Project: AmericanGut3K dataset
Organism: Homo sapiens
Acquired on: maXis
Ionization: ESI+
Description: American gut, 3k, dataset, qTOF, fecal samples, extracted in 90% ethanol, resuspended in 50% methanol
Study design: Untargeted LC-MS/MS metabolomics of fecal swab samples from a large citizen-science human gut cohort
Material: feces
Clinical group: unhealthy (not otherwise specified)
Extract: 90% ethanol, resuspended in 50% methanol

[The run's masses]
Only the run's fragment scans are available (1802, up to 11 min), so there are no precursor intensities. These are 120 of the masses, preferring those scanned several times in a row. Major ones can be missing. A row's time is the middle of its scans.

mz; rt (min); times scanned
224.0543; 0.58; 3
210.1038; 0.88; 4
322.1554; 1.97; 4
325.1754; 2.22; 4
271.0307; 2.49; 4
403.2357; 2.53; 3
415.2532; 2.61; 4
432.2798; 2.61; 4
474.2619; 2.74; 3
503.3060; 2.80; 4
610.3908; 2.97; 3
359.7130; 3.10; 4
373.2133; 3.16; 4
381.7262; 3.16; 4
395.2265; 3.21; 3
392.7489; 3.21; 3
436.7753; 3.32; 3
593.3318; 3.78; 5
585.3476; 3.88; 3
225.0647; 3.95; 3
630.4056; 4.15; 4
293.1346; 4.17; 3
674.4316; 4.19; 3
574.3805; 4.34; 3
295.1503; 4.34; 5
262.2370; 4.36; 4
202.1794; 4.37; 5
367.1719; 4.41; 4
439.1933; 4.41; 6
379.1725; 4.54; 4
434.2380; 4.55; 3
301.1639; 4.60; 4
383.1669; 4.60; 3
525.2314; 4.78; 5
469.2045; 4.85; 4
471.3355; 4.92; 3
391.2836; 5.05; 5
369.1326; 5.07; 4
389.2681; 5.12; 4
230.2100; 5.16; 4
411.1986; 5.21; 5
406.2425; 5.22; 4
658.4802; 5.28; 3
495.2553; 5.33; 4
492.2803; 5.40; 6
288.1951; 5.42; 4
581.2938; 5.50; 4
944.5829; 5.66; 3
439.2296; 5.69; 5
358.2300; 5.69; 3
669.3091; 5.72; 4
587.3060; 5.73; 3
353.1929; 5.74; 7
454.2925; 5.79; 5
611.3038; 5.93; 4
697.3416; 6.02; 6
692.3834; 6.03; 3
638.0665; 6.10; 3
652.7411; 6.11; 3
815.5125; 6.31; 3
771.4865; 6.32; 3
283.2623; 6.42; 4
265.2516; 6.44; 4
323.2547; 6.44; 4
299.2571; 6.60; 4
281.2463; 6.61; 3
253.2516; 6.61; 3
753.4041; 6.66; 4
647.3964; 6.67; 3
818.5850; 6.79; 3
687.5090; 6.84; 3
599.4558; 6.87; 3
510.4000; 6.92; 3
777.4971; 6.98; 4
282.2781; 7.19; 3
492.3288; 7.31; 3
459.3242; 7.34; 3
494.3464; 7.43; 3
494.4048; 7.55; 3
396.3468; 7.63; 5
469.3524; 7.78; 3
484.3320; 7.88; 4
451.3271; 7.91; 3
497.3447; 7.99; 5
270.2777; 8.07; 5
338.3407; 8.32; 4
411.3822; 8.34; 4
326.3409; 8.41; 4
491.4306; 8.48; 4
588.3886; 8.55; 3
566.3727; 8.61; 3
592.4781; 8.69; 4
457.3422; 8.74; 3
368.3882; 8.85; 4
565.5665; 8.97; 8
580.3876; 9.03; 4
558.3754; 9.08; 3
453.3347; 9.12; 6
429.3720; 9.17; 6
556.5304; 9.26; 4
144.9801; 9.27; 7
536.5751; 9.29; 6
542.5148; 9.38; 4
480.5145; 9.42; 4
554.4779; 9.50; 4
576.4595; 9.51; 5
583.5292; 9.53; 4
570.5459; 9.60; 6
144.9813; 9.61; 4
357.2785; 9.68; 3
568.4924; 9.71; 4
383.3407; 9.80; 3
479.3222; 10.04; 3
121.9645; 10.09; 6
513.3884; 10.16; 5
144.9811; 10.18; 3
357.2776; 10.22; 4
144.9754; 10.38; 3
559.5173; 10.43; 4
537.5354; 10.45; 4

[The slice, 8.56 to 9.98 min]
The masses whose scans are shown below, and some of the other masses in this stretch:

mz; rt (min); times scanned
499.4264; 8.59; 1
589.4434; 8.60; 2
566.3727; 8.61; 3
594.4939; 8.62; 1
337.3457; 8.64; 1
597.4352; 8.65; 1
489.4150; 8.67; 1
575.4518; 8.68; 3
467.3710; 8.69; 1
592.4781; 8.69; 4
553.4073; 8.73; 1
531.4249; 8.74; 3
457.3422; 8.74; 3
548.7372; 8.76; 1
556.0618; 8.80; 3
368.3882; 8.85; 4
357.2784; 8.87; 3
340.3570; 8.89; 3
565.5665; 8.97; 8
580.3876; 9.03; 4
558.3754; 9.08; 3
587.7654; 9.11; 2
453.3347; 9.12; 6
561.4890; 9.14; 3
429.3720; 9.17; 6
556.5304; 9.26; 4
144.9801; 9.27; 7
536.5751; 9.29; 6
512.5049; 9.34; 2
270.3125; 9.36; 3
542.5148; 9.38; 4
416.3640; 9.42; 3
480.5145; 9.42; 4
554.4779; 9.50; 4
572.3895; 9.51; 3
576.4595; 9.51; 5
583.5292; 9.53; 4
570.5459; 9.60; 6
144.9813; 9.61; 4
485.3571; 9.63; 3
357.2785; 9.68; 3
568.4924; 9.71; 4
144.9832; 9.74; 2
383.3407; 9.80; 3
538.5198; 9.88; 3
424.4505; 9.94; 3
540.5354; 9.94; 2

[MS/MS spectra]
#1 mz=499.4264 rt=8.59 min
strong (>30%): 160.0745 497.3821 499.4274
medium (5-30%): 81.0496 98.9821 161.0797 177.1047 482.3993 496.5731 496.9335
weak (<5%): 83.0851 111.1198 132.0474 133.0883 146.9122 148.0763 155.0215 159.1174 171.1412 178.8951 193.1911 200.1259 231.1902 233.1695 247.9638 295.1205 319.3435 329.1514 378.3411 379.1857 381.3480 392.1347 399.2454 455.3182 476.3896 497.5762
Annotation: Ion formula C32H55N2O2+; adduct and structure open. A better scan would help confirm this.

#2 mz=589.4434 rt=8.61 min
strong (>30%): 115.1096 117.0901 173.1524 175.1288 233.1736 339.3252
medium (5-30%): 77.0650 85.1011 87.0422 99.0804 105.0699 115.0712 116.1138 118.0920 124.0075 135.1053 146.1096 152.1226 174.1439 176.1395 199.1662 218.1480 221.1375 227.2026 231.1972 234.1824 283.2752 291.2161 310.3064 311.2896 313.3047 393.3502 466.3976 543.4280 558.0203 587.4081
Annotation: Best ion formula, uncertain: C36H61O6+. A better scan would help confirm this. (p = 0.77)

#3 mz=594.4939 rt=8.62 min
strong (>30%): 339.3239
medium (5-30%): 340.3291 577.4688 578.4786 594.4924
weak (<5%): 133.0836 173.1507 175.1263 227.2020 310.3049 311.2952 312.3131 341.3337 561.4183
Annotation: Precursor loses NH3 to 577.4688. Best ion formula, uncertain: C32H68NO8+. Another ion of the same compound would help confirm this. Some main peaks are unassigned, so the spectrum may be mixed.

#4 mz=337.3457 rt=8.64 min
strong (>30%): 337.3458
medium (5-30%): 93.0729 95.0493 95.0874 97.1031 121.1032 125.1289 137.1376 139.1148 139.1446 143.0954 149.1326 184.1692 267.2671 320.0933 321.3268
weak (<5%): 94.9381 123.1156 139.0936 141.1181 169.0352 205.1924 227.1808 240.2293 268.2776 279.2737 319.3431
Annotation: Ion formula C23H45O+; adduct and structure open. A better scan would help confirm this.

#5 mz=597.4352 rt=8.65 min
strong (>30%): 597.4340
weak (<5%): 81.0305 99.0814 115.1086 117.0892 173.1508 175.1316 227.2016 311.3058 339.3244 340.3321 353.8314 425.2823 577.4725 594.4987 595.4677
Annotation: Best ion formula, uncertain: C32H62NaO8+. Another ion of the same compound would help confirm this.

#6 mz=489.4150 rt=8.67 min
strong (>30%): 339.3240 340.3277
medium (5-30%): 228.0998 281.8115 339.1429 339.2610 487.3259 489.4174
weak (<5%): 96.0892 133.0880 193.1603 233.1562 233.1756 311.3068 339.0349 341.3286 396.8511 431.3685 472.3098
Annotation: Ion C28H57O6+, likely [M+H]+ of C28H56O6; structure open. (p = 0.88). Likely class: Fatty Acyls. A better scan would help confirm this.
Chance of each structure for C28H56O6 [M+H]+: CCCCCCCCCCCCCCCCCCCC(=O)OCCOCCOCCOCCO (in silico) (0.11); other (0.89)

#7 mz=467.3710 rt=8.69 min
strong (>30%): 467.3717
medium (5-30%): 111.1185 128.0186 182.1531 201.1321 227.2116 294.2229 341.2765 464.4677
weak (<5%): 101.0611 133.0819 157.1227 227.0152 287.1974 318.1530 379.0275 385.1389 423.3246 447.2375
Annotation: Best ion formula, uncertain: C26H52NaO5+. Another ion of the same compound would help confirm this.

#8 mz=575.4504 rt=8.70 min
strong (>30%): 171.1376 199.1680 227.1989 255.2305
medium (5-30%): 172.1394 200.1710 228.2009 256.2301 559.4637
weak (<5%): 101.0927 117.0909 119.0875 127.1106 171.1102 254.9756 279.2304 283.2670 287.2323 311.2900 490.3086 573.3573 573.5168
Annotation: Assigned ions: 255.2305 C16H31O2+, 227.1989 C14H27O2+, 171.1376 C10H19O2+. Best ion formula, uncertain: C32H63O8+. (p = 0.64).
Chance of each structure for C32H62O8 [M+H]+: CCCCCCCCCCCCCC(=O)OCCOCCOCCOCCOCCOC(=O)CCCCCCC (in silico) (0.16); other (0.84)

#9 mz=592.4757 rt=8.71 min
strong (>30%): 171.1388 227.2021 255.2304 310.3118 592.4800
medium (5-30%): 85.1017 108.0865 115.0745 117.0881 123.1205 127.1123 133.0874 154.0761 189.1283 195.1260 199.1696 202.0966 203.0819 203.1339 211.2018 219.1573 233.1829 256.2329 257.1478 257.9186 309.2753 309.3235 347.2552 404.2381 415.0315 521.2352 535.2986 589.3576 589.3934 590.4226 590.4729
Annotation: Best ion formula, uncertain: C32H66NO8+. A better scan would help confirm this.

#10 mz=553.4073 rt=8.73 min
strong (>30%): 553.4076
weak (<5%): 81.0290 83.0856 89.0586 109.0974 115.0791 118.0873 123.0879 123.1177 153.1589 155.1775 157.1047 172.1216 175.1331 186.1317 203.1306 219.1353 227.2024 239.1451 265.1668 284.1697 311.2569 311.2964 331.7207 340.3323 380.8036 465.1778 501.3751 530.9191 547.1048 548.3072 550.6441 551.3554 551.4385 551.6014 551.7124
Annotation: Best ion formula, uncertain: C30H58NaO7+. Another ion of the same compound would help confirm this.

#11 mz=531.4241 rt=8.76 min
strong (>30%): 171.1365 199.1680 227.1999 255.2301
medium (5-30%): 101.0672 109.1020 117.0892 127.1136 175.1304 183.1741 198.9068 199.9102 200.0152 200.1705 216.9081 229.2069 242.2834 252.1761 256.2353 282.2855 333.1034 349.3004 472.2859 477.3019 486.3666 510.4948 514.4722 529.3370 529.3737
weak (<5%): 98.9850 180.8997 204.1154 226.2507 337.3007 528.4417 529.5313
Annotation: Fragments: 255.2301 C16H31O2+, 199.1680 C12H23O2+. Best ion formula, uncertain: C30H59O7+. (p = 0.59).
Chance of each structure for C30H58O7 [M+H]+: CCCCCCCCCCCC(=O)OCCOCCOCCOCCOC(=O)CCCCCCCCC (0.48); other (0.52)

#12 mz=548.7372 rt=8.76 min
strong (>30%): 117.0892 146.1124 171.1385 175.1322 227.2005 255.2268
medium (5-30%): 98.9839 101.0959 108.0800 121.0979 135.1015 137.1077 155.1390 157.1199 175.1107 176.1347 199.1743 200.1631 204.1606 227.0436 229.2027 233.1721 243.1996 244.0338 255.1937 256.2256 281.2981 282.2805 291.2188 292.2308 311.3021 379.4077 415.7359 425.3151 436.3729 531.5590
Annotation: By mass alone: 135.1015 C6H15O3+, 108.0800 C7H10N+, 101.0959 C6H13O+. No formula scored well. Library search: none.

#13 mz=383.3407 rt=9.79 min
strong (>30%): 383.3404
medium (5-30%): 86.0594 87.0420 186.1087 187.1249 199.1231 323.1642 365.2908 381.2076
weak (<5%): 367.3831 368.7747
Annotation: Best ion formula, uncertain: C26H43N2+. A better scan would help confirm this.

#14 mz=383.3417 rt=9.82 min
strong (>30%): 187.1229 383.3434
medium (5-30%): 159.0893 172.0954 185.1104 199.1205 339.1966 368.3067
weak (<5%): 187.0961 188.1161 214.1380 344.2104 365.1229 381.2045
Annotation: Formula candidates: C26H43N2+ 0.19. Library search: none.

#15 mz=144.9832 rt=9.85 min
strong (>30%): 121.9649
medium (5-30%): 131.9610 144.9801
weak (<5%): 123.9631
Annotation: Best ion formula, uncertain: C5H2N2NaS+. A better scan would help confirm this. Some main peaks are unassigned, so the spectrum may be mixed.

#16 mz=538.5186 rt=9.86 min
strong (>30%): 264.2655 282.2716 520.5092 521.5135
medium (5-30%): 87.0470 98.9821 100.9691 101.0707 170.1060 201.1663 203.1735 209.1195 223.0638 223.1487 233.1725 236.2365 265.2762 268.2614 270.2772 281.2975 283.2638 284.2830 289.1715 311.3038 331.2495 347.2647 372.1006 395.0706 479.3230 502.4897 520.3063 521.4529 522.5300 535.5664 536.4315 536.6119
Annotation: Precursor loses H2O to 520.5092. Assigned ions: 520.5092 C34H66NO2+, 270.2772 C17H36NO+, 268.2614 C17H34NO+, 264.2655 C18H34N+, 236.2365 C16H30N+. Likely the lipid Cer 34:1;O2 (C34H67NO3, [M+H]+). (p = 0.72)

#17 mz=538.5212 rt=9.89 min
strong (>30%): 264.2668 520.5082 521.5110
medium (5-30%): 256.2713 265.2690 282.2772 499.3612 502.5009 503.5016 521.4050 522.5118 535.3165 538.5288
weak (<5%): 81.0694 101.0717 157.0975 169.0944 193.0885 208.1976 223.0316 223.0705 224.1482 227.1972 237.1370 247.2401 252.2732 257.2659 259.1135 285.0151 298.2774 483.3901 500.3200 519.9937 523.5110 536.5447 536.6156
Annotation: Precursor loses H2O to 520.5082, 2 H2O to 502.5009. Tentatively the lipid Cer 34:1;O2 (C34H67NO3, [M+H]+). A better scan would help confirm this. (p = 0.65)

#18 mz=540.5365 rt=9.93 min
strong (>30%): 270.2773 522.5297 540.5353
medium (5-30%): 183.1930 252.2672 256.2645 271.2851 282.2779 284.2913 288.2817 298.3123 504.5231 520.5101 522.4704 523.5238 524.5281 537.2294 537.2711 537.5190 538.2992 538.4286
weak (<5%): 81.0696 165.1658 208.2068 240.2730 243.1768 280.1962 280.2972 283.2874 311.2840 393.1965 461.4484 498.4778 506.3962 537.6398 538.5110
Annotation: Peaks explained: 270.2773 C17H36NO+, 252.2672 C17H34N+. Best ion formula, uncertain: C34H70NO3+.

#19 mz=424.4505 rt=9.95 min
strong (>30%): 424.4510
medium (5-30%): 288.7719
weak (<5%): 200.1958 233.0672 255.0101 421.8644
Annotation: Best ion formula, uncertain: C28H58NO+. A better scan would help confirm this.

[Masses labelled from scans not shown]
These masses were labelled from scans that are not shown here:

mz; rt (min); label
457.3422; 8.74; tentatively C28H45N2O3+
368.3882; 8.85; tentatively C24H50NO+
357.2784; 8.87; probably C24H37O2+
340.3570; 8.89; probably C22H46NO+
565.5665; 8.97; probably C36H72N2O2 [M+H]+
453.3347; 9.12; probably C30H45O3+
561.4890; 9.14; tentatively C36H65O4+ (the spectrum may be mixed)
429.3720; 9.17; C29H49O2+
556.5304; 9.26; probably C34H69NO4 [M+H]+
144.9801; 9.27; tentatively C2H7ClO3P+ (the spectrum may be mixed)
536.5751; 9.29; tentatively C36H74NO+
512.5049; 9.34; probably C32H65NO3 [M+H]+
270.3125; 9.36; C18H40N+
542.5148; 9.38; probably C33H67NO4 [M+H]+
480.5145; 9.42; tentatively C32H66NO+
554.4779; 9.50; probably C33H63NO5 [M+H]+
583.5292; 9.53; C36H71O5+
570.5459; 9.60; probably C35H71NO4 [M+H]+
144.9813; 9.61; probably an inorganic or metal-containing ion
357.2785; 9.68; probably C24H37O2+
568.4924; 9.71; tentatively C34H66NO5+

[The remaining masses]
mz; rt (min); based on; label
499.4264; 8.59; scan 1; probably C32H55N2O2+
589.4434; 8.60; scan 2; tentatively C36H61O6+
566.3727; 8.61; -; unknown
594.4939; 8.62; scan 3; tentatively C32H68NO8+ (the spectrum may be mixed)
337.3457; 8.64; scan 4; probably C23H45O+
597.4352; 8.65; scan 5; tentatively C32H62NaO8+
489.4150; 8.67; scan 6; probably C28H56O6 [M+H]+
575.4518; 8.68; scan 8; tentatively C32H63O8+
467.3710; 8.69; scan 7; tentatively C26H52NaO5+
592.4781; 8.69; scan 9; tentatively C32H66NO8+
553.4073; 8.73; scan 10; tentatively C30H58NaO7+
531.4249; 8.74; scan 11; tentatively C30H59O7+
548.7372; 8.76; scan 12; unknown
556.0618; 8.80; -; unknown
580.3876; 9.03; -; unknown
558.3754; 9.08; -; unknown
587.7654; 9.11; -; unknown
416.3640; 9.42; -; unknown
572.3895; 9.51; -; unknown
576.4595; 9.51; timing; probably [M+Na]+ of the molecule that gives 554.4779 (C33H63NO5)
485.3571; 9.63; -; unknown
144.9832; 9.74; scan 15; tentatively C5H2N2NaS+ (the spectrum may be mixed)
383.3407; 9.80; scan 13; tentatively C26H43N2+
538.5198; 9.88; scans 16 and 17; likely Cer 34:1;O2, C34H67NO3 [M+H]+
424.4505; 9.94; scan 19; tentatively C28H58NO+
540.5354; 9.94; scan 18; tentatively C34H70NO3+

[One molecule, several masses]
- At 9.50 min, 2 masses probably come from one molecule, C33H63NO5: 554.4779 [M+H]+ and 576.4595 [M+Na]+.